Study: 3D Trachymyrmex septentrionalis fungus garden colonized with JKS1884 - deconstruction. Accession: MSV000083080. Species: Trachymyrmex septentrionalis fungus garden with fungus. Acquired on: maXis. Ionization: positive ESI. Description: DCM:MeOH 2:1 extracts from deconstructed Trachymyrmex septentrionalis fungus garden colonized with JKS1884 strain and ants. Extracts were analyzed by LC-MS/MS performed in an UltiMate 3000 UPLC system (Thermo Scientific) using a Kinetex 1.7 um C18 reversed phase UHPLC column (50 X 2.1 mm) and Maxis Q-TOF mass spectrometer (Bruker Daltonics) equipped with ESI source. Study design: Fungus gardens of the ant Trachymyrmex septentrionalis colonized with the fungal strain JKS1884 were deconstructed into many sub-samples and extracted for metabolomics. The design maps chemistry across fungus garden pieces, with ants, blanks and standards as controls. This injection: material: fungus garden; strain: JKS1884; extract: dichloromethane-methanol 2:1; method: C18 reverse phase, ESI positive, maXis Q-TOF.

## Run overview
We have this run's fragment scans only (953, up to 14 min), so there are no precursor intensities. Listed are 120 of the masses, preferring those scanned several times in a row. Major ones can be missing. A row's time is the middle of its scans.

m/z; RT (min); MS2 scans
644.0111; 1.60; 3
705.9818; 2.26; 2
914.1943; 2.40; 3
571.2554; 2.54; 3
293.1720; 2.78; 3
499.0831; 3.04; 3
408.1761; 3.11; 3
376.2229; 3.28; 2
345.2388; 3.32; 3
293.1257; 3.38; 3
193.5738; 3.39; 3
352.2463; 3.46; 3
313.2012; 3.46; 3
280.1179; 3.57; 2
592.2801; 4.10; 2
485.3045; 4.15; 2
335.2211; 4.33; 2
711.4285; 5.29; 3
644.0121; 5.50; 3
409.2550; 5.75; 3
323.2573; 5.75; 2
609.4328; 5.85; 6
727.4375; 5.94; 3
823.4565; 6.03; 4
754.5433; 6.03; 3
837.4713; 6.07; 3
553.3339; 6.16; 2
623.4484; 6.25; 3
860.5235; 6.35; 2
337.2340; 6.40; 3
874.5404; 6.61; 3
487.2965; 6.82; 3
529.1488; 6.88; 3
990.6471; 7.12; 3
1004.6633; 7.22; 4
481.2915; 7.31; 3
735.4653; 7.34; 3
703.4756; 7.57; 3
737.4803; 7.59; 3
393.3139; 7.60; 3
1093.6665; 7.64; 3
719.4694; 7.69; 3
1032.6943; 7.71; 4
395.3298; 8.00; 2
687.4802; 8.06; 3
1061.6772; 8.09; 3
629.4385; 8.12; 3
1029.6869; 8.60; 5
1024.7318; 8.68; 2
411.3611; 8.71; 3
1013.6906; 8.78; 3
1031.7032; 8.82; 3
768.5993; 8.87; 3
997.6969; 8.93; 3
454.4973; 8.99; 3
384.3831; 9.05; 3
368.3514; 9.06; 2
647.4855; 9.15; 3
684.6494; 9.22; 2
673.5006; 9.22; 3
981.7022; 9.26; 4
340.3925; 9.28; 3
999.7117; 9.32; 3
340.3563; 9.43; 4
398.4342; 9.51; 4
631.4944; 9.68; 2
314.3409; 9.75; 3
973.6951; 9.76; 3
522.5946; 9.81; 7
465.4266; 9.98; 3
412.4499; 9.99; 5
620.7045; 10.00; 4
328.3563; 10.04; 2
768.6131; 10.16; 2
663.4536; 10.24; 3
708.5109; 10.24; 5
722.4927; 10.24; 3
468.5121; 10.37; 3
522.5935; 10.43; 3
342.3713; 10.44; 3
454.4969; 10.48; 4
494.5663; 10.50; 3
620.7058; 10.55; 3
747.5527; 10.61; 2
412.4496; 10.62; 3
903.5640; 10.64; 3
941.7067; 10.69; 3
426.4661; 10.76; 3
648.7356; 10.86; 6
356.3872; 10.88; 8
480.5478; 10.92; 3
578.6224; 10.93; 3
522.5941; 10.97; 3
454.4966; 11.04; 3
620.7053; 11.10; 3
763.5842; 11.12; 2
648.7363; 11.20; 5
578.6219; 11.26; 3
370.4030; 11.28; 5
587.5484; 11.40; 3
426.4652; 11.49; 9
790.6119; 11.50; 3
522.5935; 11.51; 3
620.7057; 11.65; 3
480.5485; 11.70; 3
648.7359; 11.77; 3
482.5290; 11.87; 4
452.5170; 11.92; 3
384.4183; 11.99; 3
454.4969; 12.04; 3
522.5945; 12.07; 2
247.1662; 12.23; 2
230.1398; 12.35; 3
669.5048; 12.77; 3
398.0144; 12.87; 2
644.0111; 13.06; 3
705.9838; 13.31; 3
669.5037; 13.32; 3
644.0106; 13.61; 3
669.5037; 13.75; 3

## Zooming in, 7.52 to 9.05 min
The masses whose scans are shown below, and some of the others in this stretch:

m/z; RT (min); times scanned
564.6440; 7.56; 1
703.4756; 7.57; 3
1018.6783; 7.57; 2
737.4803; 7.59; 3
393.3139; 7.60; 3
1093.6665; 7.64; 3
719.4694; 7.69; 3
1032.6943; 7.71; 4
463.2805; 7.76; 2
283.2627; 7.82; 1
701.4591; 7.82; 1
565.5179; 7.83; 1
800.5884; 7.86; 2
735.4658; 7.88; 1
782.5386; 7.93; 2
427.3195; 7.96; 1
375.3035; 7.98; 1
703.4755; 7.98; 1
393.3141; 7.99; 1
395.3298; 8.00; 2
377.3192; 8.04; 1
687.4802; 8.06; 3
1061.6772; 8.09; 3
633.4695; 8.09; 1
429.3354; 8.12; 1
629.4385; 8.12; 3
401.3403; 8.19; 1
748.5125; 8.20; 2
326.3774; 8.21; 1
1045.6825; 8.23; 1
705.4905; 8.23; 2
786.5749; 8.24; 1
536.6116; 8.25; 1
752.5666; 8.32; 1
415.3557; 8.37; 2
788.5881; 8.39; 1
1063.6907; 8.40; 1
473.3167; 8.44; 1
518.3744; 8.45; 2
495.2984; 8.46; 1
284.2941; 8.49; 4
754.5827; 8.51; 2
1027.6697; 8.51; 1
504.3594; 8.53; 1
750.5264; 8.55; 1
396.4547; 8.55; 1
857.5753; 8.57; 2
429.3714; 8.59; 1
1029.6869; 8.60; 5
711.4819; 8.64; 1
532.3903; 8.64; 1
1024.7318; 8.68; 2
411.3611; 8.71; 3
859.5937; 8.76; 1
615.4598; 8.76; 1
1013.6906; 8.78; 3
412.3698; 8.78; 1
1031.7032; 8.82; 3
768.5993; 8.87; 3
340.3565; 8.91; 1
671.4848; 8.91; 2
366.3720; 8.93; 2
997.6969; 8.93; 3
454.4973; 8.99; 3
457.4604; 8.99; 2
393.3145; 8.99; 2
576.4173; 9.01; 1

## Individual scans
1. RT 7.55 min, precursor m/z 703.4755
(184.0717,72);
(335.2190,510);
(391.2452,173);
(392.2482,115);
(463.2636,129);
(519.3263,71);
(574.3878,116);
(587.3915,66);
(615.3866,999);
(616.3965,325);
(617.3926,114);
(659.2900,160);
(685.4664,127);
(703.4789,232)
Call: C35H60FN10O4+ fits the precursor's mass; [M+H]+ of C35H59FN10O4. Structure not assigned.
Peaks:
685.4664 C35H58FN10O3+ loss of H2O
616.3965 C32H51FN7O4+ loss of C3H9N3
615.3866 C30H48FN10O3+ loss of C5H12O
463.2636 C20H33N9O4+•
184.0717 C7H10N3O3+

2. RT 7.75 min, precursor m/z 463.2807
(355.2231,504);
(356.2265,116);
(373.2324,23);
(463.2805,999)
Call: C28H40NaO4+; most likely C28H40O4 as [M+Na]+. No structure assigned.
Peaks:
463.2805 C28H40NaO4+ precursor
355.2231 C21H32NaO3+ loss of C7H8O
Ranked candidates for C28H40O4 [M+Na]+:
Jiangxienone, CC(C)C(C)C=CC(C)C1CCC2C(=CC(=O)OC3(C)CCC=CC3=O)C(=O)CCC21C: 0.48
other: 0.52

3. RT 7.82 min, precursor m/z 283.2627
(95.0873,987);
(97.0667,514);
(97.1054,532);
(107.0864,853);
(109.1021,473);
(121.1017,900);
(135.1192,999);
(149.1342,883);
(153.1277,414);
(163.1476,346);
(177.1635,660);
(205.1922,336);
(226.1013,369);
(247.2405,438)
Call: Tentative composition C18H35O2+. A better scan would help confirm this. Much of the strong signal is not assigned to this ion.

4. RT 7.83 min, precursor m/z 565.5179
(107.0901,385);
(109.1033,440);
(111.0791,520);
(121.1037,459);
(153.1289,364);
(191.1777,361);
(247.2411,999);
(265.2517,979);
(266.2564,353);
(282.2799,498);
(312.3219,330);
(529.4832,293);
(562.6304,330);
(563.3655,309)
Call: Tentative composition C36H69O4+.

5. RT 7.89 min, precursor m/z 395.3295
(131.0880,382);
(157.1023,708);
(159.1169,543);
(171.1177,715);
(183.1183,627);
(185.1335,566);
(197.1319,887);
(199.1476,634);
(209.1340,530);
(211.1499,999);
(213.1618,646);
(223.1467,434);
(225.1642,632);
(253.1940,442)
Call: Composition C28H43O+; not identified further.

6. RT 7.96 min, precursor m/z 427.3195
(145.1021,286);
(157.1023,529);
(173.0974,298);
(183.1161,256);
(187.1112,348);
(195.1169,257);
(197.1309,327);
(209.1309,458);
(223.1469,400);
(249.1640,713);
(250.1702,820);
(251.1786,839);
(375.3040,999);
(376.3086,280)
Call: Composition C28H43O3+; not identified further. A better scan would help confirm this.

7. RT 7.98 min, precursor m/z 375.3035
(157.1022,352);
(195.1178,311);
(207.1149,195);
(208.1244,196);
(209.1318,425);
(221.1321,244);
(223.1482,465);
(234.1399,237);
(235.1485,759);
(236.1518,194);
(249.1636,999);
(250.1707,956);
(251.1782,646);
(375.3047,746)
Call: Composition C28H39+; not identified further. A better scan would help confirm this.
Peaks:
375.3047 C28H39+ precursor
250.1707 C19H22+•
249.1636 C19H21+ loss of C9H18
235.1485 C18H19+ loss of C10H20
234.1399 C18H18+•
223.1482 C17H19+ loss of C11H20
221.1321 C17H17+ loss of C11H22
209.1318 C16H17+ loss of C12H22
208.1244 C16H16+•
195.1178 C15H15+ loss of C13H24
157.1022 C12H13+

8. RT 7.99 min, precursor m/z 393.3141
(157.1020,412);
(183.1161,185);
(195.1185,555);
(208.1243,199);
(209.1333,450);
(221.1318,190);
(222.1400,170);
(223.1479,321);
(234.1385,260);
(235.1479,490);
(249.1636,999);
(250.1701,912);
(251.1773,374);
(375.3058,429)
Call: Tentative composition C28H41O+.
Peaks:
375.3058 C28H39+ loss of H2O
249.1636 C19H21+ loss of C9H20O
235.1479 C18H19+ loss of C10H22O
223.1479 C17H19+ loss of C11H22O
222.1400 C17H18+•
221.1318 C17H17+ loss of C11H24O
209.1333 C16H17+ loss of C12H24O
208.1243 C16H16+•
157.1020 C12H13+

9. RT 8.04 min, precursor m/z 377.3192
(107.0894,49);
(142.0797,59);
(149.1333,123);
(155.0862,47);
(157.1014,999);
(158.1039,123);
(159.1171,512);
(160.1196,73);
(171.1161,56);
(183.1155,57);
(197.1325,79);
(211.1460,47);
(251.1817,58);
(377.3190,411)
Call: Composition C28H41+; not identified further. A better scan would help confirm this.
Peaks:
377.3190 C28H41+ precursor
197.1325 C15H17+ loss of C13H24
159.1171 C12H15+
157.1014 C12H13+
155.0862 C12H11+
149.1333 C11H17+

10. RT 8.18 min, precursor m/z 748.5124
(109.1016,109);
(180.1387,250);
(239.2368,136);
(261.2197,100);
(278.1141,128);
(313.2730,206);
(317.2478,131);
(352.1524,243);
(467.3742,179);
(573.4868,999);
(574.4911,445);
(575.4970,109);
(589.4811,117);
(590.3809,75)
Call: Tentative composition C39H75NO10P+.
Peaks:
590.3809 C30H57NO8P+ loss of C9H18O2
589.4811 C37H65O5+
573.4868 C37H65O4+
467.3742 C28H51O5+
352.1524 C14H27NO7P+
317.2478 C21H33O2+
313.2730 C19H37O3+
278.1141 C11H21NO5P+
239.2368 C16H31O+
180.1387 C11H18NO+
109.1016 C8H13+

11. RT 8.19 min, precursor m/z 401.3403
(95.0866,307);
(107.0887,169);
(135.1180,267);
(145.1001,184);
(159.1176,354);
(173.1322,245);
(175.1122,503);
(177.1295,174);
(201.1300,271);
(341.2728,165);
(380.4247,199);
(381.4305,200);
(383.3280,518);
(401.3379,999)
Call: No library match. No formula scored well. By mass alone: 173.1322 C13H17+, 159.1176 C12H15+, 135.1180 C10H15+, 95.0866 C7H11+.

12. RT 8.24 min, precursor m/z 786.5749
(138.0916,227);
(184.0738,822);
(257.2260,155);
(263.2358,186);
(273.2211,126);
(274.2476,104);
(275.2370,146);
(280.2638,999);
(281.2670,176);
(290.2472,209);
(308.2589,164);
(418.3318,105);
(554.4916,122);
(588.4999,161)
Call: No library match. No formula scored well.

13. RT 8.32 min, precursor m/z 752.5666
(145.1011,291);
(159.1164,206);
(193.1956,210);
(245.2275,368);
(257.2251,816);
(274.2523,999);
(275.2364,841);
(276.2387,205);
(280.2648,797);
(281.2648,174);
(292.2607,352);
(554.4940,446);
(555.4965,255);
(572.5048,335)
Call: Probably HexCer 37:4;O3, C43H77NO9, as [M+H]+.
Peaks:
572.5048 C37H66NO3+ loss of C6H12O6
554.4940 C37H64NO2+ loss of C6H14O7
280.2648 C18H34NO+
275.2364 C19H31O+
274.2523 C19H32N+
245.2275 C18H29+
193.1956 C14H25+
159.1164 C12H15+
145.1011 C11H13+

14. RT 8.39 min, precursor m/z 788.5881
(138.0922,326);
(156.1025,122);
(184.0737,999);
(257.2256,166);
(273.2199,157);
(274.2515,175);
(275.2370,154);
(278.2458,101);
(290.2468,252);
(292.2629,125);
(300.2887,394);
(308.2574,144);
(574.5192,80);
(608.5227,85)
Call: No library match. No formula scored well. By mass alone: 156.1025 C8H14NO2+, 138.0922 C8H12NO+.

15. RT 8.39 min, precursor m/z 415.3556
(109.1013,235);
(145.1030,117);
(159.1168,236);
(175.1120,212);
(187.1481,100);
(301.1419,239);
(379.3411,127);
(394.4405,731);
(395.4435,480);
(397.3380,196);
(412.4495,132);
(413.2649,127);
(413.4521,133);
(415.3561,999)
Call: Composition C28H47O2+; not identified further. A better scan would help confirm this. Much of the strong signal is not assigned to this ion.

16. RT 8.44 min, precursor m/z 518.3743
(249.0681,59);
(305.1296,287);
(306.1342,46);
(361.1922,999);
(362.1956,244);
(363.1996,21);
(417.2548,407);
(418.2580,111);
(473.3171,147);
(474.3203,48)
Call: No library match. Candidate ion formulas, none certain: C31H53NO3P+, score 0.12. Mass differences fit C2H7N to 473.3171.

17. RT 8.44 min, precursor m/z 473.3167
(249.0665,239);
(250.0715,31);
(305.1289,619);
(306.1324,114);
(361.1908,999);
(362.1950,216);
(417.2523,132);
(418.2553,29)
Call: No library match. Candidate ion formulas, none certain: C31H41N2O2+, score 0.18.

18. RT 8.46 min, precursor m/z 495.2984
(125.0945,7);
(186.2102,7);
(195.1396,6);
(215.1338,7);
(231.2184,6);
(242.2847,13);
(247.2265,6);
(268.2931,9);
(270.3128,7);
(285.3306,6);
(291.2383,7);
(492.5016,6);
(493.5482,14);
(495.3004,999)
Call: Composition C29H45NaO3P+; not identified further. Another ion of the same compound would help confirm this.

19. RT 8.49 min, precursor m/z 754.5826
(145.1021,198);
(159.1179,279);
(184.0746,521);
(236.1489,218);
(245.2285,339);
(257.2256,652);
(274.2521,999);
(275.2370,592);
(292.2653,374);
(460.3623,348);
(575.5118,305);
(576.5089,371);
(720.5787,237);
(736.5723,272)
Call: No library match. No formula scored well. Mass differences fit H2O to 736.5723. By mass alone: 159.1179 C12H15+, 145.1021 C11H13+.

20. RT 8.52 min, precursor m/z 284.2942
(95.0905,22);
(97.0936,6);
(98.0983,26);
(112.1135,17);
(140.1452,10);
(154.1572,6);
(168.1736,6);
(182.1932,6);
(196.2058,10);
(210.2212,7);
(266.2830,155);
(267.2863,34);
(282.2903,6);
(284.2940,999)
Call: Tentative composition C18H38NO+. A better scan would help confirm this.

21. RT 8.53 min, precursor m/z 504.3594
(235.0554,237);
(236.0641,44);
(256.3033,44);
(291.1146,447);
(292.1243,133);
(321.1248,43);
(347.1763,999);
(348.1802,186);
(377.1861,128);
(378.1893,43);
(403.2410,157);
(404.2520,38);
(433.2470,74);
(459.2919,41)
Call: Tentatively bis(2,4-ditert-butylphenyl) ethyl phosphite, CCOP(Oc1ccc(C(C)(C)C)cc1C(C)(C)C)Oc1ccc(C(C)(C)C)cc1C(C)(C)C (C30H47O3P, [M+NH4]+). A better scan would help confirm this.
Peaks:
403.2410 C24H36O3P+ loss of C6H15N
347.1763 C20H28O3P+ loss of C10H23N
292.1243 C16H21O3P+•
291.1146 C16H20O3P+
Ranked candidates for C30H47O3P [M+NH4]+:
bis(2,4-ditert-butylphenyl) ethyl phosphite, CCOP(Oc1ccc(C(C)(C)C)cc1C(C)(C)C)Oc1ccc(C(C)(C)C)cc1C(C)(C)C: 0.58
other: 0.42

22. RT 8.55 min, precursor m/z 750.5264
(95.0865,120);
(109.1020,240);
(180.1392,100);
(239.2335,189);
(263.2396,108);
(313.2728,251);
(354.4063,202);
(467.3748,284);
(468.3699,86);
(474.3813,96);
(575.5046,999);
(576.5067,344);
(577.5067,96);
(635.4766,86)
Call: Tentative composition C39H77NO10P+.
Peaks:
575.5046 C37H67O4+
474.3813 C26H52NO6+
468.3699 C27H50NO5+
467.3748 C28H51O5+
313.2728 C19H37O3+
180.1392 C11H18NO+
109.1020 C8H13+
95.0865 C7H11+

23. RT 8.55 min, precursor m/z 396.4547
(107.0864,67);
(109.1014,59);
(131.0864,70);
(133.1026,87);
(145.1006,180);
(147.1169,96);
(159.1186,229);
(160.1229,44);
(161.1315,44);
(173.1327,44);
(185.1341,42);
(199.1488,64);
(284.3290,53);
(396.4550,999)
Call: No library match. No formula scored well. By mass alone: 173.1327 C13H17+, 147.1169 C11H15+, 145.1006 C11H13+, 131.0864 C10H11+, 109.1014 C8H13+, 107.0864 C8H11+.

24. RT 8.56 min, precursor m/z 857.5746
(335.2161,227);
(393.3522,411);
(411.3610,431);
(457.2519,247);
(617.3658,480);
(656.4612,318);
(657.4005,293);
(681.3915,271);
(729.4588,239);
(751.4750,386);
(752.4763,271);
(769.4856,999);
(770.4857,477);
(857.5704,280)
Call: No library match. No formula scored well.

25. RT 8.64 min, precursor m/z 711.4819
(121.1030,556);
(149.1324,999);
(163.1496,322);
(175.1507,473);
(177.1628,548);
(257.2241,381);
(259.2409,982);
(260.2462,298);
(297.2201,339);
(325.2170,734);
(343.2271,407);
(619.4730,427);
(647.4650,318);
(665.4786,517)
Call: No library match. No formula scored well. Mass differences fit CH2O2 to 665.4786. By mass alone: 149.1324 C11H17+.

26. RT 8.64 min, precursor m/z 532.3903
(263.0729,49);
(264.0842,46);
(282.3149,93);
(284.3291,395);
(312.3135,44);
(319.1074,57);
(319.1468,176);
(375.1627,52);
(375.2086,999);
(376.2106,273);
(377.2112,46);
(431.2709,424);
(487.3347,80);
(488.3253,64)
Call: Likely Irgafos 38, CCOP(Oc1c(C)cc(C(C)(C)C)cc1C(C)(C)C)Oc1c(C)cc(C(C)(C)C)cc1C(C)(C)C (C32H51O3P, [M+NH4]+). A better scan would help confirm this.
Peaks:
487.3347 C30H48O3P+ loss of C2H7N
431.2709 C26H40O3P+ loss of C6H15N
375.2086 C22H32O3P+ loss of C10H23N
319.1468 C18H24O3P+
282.3149 C19H40N+
Ranked candidates for C32H51O3P [M+NH4]+:
Irgafos 38, CCOP(Oc1c(C)cc(C(C)(C)C)cc1C(C)(C)C)Oc1c(C)cc(C(C)(C)C)cc1C(C)(C)C: 0.77
other: 0.23

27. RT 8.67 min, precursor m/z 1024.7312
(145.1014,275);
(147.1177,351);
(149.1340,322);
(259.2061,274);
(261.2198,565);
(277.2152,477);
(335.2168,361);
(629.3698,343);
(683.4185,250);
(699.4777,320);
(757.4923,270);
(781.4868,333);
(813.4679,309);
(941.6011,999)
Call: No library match. No formula scored well. By mass alone: 147.1177 C11H15+, 145.1014 C11H13+.

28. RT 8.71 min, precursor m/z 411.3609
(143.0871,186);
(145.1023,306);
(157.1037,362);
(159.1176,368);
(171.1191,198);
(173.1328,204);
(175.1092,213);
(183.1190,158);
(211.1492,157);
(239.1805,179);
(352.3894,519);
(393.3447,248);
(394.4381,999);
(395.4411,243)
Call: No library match. No formula scored well. By mass alone: 173.1328 C13H17+, 159.1176 C12H15+, 145.1023 C11H13+.

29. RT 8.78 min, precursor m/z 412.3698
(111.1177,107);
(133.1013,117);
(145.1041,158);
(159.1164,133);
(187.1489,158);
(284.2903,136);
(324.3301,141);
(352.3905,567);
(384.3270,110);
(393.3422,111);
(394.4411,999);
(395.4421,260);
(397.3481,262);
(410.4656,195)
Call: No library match. No formula scored well. By mass alone: 159.1164 C12H15+, 133.1013 C10H13+, 111.1177 C8H15+.

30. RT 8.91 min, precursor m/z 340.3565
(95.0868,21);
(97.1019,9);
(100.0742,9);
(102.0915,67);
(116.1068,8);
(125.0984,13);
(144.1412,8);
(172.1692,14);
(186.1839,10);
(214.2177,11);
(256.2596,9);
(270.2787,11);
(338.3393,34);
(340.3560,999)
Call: Tentative composition C22H46NO+. A better scan would help confirm this.
Peaks:
340.3560 C22H46NO+ precursor
270.2787 C17H36NO+ loss of C5H10
214.2177 C13H28NO+ loss of C9H18
172.1692 C10H22NO+ loss of C12H24
116.1068 C6H14NO+
102.0915 C5H12NO+
97.1019 C7H13+

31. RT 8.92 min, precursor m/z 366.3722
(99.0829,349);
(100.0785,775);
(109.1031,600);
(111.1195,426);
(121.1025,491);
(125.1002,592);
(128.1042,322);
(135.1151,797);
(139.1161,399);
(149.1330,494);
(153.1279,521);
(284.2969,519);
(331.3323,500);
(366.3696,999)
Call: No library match. No formula scored well. By mass alone: 153.1279 C10H17O+, 149.1330 C11H17+.

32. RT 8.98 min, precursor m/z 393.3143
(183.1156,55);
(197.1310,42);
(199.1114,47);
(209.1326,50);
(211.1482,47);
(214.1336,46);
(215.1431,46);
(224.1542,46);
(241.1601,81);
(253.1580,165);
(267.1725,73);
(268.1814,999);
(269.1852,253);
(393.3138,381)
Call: Tentative composition C28H41O+. A better scan would help confirm this.
Peaks:
393.3138 C28H41O+ precursor
268.1814 C19H24O+•
253.1580 C18H21O+ loss of C10H20
241.1601 C17H21O+ loss of C11H20
215.1431 C15H19O+ loss of C13H22
211.1482 C16H19+ loss of C12H22O
209.1326 C16H17+ loss of C12H24O
199.1114 C14H15O+ loss of C14H26
Ranked candidates:
1alpha,25-dihydroxyvitamin D2, C=C1C(=CC=C2CCCC3(C)C2CCC3C(C)C=CC(C)C(C)(C)O)CC(O)CC1O as [M+H-2H2O]+: 0.16
ergosta-7,9(11),22-trien-3beta,5beta,6beta-triol, CC(C)C(C)C=CC(C)C1CCC2C3=CC(O)C4(O)CC(O)CCC4(C)C3=CCC21C as [M+H-2H2O]+: 0.05
C=C(C=CC(C)C1CCC2C3=CC=C4CCCCC4(C)C3CCC21C)C(C)C=O as [M+H]+: 0.04
other: 0.75

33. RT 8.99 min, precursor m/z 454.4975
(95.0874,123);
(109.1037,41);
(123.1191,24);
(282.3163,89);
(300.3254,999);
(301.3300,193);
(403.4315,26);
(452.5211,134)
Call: Tentative composition C30H64NO+.
Peaks:
300.3254 C19H42NO+ loss of C11H22
282.3163 C19H40N+ loss of C11H24O

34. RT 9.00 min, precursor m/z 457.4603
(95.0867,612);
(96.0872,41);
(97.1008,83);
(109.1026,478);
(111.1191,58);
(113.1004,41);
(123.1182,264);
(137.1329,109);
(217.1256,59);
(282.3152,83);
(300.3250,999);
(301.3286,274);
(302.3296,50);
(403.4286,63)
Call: Tentative composition C29H61O3+. A better scan would help confirm this.

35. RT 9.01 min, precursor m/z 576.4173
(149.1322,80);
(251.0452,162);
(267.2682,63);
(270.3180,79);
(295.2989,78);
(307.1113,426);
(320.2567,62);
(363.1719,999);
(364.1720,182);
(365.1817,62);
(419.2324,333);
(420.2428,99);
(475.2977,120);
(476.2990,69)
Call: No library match. No formula scored well. By mass alone: 149.1322 C11H17+.

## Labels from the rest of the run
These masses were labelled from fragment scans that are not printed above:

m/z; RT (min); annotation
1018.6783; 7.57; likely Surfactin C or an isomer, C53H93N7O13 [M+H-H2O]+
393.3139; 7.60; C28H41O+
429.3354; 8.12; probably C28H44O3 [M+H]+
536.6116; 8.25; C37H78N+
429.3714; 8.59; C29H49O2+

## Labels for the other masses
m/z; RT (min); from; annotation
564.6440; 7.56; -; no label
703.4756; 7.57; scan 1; probably C35H59FN10O4 [M+H]+
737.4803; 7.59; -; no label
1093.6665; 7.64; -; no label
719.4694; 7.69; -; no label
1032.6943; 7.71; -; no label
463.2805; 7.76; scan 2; probably C28H40O4 [M+Na]+
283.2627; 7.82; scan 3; tentatively C18H35O2+ (the spectrum may be mixed)
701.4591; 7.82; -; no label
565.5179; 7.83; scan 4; tentatively C36H69O4+
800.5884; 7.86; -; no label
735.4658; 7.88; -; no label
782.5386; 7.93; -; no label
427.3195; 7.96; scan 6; probably C28H43O3+
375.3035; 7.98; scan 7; probably C28H39+
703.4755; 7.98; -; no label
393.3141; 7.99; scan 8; tentatively C28H41O+
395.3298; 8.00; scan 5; probably C28H43O+
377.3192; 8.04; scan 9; probably C28H41+
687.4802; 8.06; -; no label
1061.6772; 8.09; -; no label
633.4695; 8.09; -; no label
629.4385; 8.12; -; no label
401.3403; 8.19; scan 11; no label
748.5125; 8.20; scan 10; tentatively C39H75NO10P+
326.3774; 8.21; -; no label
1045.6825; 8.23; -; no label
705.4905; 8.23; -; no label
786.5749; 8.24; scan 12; no label
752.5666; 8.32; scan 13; likely HexCer 37:4;O3, C43H77NO9 [M+H]+
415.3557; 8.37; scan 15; probably C28H47O2+ (the spectrum may be mixed)
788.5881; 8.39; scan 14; no label
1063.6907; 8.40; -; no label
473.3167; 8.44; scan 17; no label
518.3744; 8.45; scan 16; no label
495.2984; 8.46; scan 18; probably C29H45NaO3P+
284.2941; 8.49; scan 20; tentatively C18H38NO+
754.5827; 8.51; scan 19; no label
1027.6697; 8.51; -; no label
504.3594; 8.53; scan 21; tentatively bis(2,4-ditert-butylphenyl) ethyl phosphite, C30H47O3P [M+NH4]+, usually a lab contaminant
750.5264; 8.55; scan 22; tentatively C39H77NO10P+
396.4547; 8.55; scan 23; no label
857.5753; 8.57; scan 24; no label
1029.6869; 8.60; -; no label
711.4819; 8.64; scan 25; no label
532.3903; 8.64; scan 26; likely Irgafos 38, C32H51O3P [M+NH4]+, usually a lab contaminant
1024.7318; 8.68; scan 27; no label
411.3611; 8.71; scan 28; no label
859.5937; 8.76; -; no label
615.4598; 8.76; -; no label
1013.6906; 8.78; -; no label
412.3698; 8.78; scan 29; no label
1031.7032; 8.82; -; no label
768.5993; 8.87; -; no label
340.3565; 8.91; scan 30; tentatively C22H46NO+
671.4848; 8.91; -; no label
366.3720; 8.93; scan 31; no label
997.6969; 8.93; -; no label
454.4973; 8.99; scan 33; tentatively C30H64NO+
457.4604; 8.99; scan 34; tentatively C29H61O3+
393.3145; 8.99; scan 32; tentatively C28H41O+
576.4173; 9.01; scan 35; no label